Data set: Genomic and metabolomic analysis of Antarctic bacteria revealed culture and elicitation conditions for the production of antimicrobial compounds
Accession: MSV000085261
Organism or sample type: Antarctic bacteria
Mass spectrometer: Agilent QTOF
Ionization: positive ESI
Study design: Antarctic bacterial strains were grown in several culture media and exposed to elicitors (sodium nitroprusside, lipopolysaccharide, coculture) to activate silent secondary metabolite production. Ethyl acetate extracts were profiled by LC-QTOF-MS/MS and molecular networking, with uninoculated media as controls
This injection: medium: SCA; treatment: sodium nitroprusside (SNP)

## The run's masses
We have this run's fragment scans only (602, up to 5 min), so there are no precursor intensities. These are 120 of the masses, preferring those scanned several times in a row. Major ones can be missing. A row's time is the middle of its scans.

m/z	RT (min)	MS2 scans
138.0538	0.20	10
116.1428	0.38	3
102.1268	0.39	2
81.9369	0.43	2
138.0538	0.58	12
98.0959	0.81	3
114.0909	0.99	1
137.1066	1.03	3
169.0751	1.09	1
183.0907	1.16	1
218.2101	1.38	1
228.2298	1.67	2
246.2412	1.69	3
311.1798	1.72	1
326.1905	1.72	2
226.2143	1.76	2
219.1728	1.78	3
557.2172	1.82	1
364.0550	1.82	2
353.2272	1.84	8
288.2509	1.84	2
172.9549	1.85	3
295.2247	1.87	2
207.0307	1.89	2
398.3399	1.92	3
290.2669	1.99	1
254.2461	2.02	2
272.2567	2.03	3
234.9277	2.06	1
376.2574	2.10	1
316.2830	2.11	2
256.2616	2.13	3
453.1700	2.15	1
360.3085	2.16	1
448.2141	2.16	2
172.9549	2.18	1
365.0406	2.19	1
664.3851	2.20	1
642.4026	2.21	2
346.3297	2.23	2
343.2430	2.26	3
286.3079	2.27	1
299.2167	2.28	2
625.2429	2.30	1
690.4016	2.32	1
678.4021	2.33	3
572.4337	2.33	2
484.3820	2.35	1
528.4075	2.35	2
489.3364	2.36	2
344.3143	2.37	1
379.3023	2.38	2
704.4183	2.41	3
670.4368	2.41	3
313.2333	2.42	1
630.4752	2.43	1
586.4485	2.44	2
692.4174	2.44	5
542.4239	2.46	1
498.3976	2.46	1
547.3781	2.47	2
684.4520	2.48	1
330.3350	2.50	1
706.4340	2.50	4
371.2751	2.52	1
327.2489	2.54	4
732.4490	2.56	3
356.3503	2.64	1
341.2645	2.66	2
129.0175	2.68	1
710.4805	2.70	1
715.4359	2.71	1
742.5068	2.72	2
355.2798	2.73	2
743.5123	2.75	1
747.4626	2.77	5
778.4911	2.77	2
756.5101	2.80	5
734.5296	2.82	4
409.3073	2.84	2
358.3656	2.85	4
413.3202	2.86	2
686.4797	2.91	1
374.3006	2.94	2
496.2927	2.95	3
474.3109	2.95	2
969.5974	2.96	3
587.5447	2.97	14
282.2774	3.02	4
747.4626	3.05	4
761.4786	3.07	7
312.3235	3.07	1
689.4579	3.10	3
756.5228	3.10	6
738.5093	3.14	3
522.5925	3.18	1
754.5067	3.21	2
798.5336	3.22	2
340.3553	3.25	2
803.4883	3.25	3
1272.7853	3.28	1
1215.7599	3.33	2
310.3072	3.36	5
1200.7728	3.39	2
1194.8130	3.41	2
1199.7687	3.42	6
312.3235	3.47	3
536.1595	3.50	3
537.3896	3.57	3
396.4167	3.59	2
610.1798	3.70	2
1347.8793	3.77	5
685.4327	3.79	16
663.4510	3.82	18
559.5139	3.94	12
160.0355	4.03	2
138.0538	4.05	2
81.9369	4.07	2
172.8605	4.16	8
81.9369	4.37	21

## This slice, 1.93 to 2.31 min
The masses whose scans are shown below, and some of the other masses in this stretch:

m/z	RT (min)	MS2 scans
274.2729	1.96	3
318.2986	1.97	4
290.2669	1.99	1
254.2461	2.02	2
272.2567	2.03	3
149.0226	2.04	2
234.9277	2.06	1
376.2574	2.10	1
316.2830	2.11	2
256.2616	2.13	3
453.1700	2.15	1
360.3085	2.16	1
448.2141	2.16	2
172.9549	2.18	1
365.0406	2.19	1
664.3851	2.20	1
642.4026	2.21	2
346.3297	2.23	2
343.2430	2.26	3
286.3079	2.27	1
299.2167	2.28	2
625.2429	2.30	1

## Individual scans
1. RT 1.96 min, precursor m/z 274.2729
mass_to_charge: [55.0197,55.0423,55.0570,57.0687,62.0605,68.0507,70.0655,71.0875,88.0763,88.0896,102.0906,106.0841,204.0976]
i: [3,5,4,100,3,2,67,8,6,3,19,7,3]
Composition C16H36NO2+; not identified further. Confidence 0.99.
Peak assignments: 102.0906 C5H12NO+; 88.0763 C4H10NO+; 70.0655 C4H8N+; 57.0687 C4H9+

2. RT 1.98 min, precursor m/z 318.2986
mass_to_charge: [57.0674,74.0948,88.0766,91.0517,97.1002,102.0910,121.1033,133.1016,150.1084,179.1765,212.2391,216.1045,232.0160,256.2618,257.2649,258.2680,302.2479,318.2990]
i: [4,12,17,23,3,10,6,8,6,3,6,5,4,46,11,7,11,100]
Tentative composition C18H40NO3+. Confidence 0.70.
Peak assignments: 318.2990 precursor; 256.2618 C16H34NO+; 133.1016 C10H13+; 102.0910 C5H12NO+; 97.1002 C7H13+; 88.0766 C4H10NO+; 74.0948 C4H12N+

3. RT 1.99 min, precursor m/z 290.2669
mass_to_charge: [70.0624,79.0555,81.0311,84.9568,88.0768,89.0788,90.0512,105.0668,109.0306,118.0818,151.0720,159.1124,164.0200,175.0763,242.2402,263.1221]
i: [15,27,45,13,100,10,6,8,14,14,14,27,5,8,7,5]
Composition C16H36NO3+; not identified further. A better scan would help confirm this.

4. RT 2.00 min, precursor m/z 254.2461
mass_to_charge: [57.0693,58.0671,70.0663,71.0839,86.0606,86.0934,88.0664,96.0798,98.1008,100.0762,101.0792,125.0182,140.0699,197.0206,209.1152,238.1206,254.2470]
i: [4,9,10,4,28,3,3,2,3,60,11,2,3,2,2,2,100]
Composition C16H32NO+; not identified further. Confidence 0.99.
Peak assignments: 254.2470 precursor; 100.0762 C5H10NO+; 86.0606 C4H8NO+; 71.0839 C5H11+; 70.0663 C4H8N+; 57.0693 C4H9+

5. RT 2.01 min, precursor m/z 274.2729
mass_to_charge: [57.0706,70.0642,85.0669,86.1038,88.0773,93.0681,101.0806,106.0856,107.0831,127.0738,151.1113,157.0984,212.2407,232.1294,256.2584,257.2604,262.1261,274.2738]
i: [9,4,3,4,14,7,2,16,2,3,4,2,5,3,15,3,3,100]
Likely formula C16H35NO2 ([M+H]+, ion C16H36NO2+).

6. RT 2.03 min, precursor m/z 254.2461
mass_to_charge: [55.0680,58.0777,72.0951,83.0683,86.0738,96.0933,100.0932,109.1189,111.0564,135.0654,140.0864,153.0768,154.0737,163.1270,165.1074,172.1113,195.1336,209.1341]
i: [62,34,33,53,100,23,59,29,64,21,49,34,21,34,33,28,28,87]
Composition C16H32NO+; not identified further. A better scan would help confirm this. Some main peaks are unassigned, so the spectrum may be mixed.

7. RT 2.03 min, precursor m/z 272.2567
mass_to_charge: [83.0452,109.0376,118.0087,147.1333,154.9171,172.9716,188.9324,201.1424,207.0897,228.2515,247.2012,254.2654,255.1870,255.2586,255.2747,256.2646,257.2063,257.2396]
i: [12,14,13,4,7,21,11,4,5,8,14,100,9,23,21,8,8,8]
Composition C16H34NO2+; not identified further. A better scan would help confirm this. Some main peaks are unassigned, so the spectrum may be mixed.

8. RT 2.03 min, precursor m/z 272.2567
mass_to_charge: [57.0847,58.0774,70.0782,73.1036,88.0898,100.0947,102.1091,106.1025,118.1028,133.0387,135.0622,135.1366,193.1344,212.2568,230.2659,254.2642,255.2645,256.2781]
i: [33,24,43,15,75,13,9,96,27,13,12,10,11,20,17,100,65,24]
Tentative composition C16H34NO2+. A better scan would help confirm this. Some main peaks are unassigned, so the spectrum may be mixed.

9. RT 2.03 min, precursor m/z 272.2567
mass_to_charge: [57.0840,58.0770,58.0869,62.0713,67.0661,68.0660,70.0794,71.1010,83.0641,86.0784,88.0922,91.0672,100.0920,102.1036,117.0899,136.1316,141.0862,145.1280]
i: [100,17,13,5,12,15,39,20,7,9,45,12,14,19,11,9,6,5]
Tentative composition C16H34NO2+. A better scan would help confirm this. Some main peaks are unassigned, so the spectrum may be mixed.

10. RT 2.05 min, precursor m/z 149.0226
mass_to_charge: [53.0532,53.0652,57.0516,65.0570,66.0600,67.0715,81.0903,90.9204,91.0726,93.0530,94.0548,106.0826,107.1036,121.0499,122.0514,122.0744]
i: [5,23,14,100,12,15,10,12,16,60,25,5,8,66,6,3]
Tentative composition C8H5O3+. A better scan would help confirm this. Some main peaks are unassigned, so the spectrum may be mixed.

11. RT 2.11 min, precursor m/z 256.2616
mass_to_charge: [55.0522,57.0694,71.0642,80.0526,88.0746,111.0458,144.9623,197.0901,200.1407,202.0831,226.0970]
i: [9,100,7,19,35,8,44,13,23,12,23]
Likely formula C16H33NO ([M+H]+, ion C16H34NO+). Confidence 0.70.
Peak assignments: 88.0746 C4H10NO+; 57.0694 C4H9+

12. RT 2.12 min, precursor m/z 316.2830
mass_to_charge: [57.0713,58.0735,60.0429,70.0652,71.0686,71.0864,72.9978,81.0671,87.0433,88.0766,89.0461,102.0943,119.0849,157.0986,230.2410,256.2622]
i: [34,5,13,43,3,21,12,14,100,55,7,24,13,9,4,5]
Composition C18H38NO3+; not identified further. A better scan would help confirm this. Confidence 0.95.
Peak assignments: 256.2622 C16H34NO+; 119.0849 C9H11+; 88.0766 C4H10NO+; 87.0433 C4H7O2+; 71.0864 C5H11+; 70.0652 C4H8N+; 60.0429 C2H6NO+; 57.0713 C4H9+

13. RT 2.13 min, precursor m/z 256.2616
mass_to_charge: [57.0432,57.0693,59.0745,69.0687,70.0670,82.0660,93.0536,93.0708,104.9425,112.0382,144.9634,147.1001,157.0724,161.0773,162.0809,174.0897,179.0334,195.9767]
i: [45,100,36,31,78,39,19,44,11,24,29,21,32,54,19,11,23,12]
Composition C16H34NO+; not identified further. A better scan would help confirm this. Some main peaks are unassigned, so the spectrum may be mixed.

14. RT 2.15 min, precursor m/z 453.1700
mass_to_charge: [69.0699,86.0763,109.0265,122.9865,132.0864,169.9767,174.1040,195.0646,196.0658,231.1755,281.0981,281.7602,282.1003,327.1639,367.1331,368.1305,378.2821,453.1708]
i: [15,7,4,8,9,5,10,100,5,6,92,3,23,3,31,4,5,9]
Likely formula C20H30O10 ([M+Na]+, ion C20H30NaO10+). Confidence 0.96. Likely class: Carboxylic acids and derivatives.
Possible structures for C20H30O10 [M+Na]+ (probability): CC1CC(=O)OC(C)CC(=O)OC(C)CC(=O)OC(C)CC(=O)OC(C)CC(=O)O1, p=51%; CCC1OC(=O)C(CC)OC(=O)C(CC)OC(=O)C(CC)OC(=O)C(CC)OC1=O, p=4%; other, p=45%
Peak assignments: 453.1708 precursor; 367.1331 C16H24NaO8+; 281.0981 C12H18NaO6+; 231.1755 C16H23O+; 195.0646 C10H11O4+; 69.0699 C5H9+

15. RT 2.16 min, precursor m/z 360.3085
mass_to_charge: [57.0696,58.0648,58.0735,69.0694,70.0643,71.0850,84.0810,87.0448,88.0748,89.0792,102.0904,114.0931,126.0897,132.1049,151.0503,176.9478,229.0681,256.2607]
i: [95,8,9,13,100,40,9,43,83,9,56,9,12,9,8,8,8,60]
Formula only (level 4): ion C20H42NO4+; adduct uncertain.
Peak assignments: 256.2607 C16H34NO+; 126.0897 C7H12NO+; 102.0904 C5H12NO+; 88.0748 C4H10NO+; 87.0448 C4H7O2+; 84.0810 C5H10N+; 71.0850 C5H11+; 70.0643 C4H8N+; 69.0694 C5H9+; 58.0648 C3H8N+; 57.0696 C4H9+

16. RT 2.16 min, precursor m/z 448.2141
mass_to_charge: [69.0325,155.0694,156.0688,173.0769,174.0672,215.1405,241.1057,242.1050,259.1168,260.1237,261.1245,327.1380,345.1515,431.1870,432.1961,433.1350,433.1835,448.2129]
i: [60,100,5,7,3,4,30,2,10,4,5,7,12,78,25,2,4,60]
Elutes with scan 14, and the two masses fit one molecule, C20H30O10, as [M+Na]+ there and [M+NH4]+ here. That would make the ion C20H34NO10+.
Possible structures for C20H30O10 [M+NH4]+ (probability): CC1CC(=O)OC(C)CC(=O)OC(C)CC(=O)OC(C)CC(=O)OC(C)CC(=O)O1, p=42%; other, p=58%
Peak assignments: 448.2129 precursor; 431.1870 C20H31O10+; 345.1515 C16H25O8+; 259.1168 C12H19O6+; 241.1057 C12H17O5+; 155.0694 C8H11O3+; 69.0325 C4H5O+

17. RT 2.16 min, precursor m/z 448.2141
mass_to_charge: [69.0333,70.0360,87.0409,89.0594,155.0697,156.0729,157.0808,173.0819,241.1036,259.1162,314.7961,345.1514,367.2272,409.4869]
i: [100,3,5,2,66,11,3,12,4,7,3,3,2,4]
Comes out with scan 14, and the two masses fit one molecule, C20H30O10, as [M+Na]+ there and [M+NH4]+ here. So this ion is probably C20H34NO10+.
Possible structures for C20H30O10 [M+NH4]+ (probability): CC1CC(=O)OC(C)CC(=O)OC(C)CC(=O)OC(C)CC(=O)OC(C)CC(=O)O1, p=51%; other, p=49%
Peak assignments: 259.1162 C12H19O6+; 173.0819 C8H13O4+; 155.0697 C8H11O3+; 69.0333 C4H5O+

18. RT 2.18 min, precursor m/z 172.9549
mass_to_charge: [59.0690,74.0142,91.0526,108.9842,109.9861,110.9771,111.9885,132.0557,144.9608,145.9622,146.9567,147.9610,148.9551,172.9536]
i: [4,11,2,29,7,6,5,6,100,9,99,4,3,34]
Likely inorganic or metal-containing ion. Confidence 0.80.

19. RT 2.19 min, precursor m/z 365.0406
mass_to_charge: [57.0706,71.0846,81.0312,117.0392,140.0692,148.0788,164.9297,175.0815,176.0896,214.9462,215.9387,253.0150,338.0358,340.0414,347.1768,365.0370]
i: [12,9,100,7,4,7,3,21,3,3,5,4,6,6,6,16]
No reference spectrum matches. No formula scored well. Small ions: 71.0846 C5H11+, 57.0706 C4H9+.

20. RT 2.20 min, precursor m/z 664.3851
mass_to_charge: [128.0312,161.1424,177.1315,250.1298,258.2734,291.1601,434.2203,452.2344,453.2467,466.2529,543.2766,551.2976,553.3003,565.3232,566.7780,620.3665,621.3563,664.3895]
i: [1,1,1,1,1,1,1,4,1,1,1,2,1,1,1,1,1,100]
Tentative composition C31H55N5NaO9+. This ion alone may not settle the call. Confidence 0.70.
Peak assignments: 664.3895 precursor; 128.0312 C3H7NNaO3+

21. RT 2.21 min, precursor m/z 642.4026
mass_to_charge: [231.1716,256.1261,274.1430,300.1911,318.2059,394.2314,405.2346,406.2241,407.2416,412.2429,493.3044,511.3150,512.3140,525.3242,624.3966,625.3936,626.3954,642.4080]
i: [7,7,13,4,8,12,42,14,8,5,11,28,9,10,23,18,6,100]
Likely formula C31H55N5O9 ([M+H]+, ion C31H56N5O9+). Confidence 0.92.
Possible structures for C31H55N5O9 [M+H]+ (probability): Stephensiolide D, CCCCCCCCCC(=O)NC1C(=O)NC(CO)C(=O)NC(CO)C(=O)NC(C(C)C)C(=O)NC(C(C)CC)C(=O)OC1C, p=49%; other, p=51%
Peak assignments: 642.4080 precursor; 624.3966 C31H54N5O8+; 525.3242 C26H45N4O7+; 512.3140 C29H42N3O5+; 406.2241 C22H32NO6+; 318.2059 C19H28NO3+; 300.1911 C14H26N3O4+; 274.1430 C16H20NO3+

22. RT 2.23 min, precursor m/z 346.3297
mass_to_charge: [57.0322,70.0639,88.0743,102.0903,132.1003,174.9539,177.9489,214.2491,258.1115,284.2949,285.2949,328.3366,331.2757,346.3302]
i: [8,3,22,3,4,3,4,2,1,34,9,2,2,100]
Tentatively 2-[2-(2-hydroxyethoxy)ethyl-tetradecylamino]ethanol, CCCCCCCCCCCCCCN(CCO)CCOCCO or a related isomer (C20H43NO3, [M+H]+). Confidence 0.50.
Peak assignments: 346.3302 precursor; 284.2949 C18H38NO+; 132.1003 C6H14NO2+; 102.0903 C5H12NO+; 88.0743 C4H10NO+; 70.0639 C4H8N+; 57.0322 C3H5O+

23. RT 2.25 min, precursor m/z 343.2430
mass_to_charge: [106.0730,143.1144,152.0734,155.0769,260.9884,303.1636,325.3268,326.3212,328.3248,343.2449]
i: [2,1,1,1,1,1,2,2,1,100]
Composition C17H36NaO5+; not identified further. This ion alone may not settle the call.

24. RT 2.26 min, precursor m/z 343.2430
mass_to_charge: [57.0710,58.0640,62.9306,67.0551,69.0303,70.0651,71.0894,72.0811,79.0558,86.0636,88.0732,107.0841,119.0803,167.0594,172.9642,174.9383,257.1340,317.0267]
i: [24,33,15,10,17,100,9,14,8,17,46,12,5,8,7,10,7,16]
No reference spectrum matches. No formula scored well. Small ions: 72.0811 C4H10N+, 70.0651 C4H8N+, 67.0551 C5H7+, 58.0640 C3H8N+, 57.0710 C4H9+. Commonly read as 70.0651 (proline immonium), though other structures fit.

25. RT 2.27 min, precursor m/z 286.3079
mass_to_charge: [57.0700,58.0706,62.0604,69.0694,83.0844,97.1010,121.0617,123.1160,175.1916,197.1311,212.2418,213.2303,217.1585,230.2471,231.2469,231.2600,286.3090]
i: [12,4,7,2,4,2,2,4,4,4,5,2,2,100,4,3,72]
Likely formula C18H39NO ([M+H]+, ion C18H40NO+). Confidence 0.91.
Peak assignments: 286.3090 precursor; 230.2471 C14H32NO+; 62.0604 C2H8NO+; 57.0700 C4H9+

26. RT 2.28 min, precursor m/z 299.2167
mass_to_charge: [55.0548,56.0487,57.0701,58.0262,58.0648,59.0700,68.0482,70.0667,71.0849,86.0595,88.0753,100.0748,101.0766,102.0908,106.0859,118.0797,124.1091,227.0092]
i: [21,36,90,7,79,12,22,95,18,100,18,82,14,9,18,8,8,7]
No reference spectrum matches. No formula scored well. Small ions: 106.0859 C4H12NO2+, 88.0753 C4H10NO+, 86.0595 C4H8NO+, 71.0849 C5H11+, 58.0648 C3H8N+, 57.0701 C4H9+, 56.0487 C3H6N+, 55.0548 C4H7+.

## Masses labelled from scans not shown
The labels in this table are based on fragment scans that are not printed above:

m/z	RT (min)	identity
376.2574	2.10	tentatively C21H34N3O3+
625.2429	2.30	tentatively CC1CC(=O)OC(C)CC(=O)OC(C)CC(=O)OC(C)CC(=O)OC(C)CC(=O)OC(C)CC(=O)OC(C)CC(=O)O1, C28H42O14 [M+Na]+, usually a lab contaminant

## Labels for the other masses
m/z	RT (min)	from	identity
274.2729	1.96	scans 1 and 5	probably C16H35NO2 [M+H]+
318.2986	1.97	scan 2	tentatively C18H40NO3+
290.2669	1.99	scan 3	probably C16H36NO3+
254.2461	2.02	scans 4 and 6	C16H32NO+
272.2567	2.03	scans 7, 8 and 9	probably C16H34NO2+ (the spectrum may be mixed)
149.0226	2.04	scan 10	tentatively C8H5O3+ (the spectrum may be mixed)
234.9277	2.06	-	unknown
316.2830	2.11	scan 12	probably C18H38NO3+
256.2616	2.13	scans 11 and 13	probably C16H33NO [M+H]+
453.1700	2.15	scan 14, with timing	probably [M+Na]+ of the molecule that gives 448.2141 (C20H30O10)
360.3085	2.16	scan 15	C20H42NO4+
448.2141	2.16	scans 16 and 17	probably C20H30O10 [M+NH4]+
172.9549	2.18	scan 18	probably an inorganic or metal-containing ion
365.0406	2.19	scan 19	unknown
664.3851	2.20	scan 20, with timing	probably [M+Na]+ of the molecule that gives 642.4026 (C31H55N5O9)
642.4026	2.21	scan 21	probably C31H55N5O9 [M+H]+
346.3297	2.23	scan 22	tentatively 2-[2-(2-hydroxyethoxy)ethyl-tetradecylamino]ethanol or an isomer, C20H43NO3 [M+H]+, usually a lab contaminant
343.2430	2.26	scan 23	probably C17H36NaO5+
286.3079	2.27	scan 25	probably C18H39NO [M+H]+
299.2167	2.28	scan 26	unknown

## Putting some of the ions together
- At 2.16 min, 2 masses probably come from one molecule, C20H30O10: 448.2141 [M+NH4]+ and 453.1700 [M+Na]+.
- At 2.21 min, 2 masses probably come from one molecule, C31H55N5O9: 642.4026 [M+H]+ and 664.3851 [M+Na]+.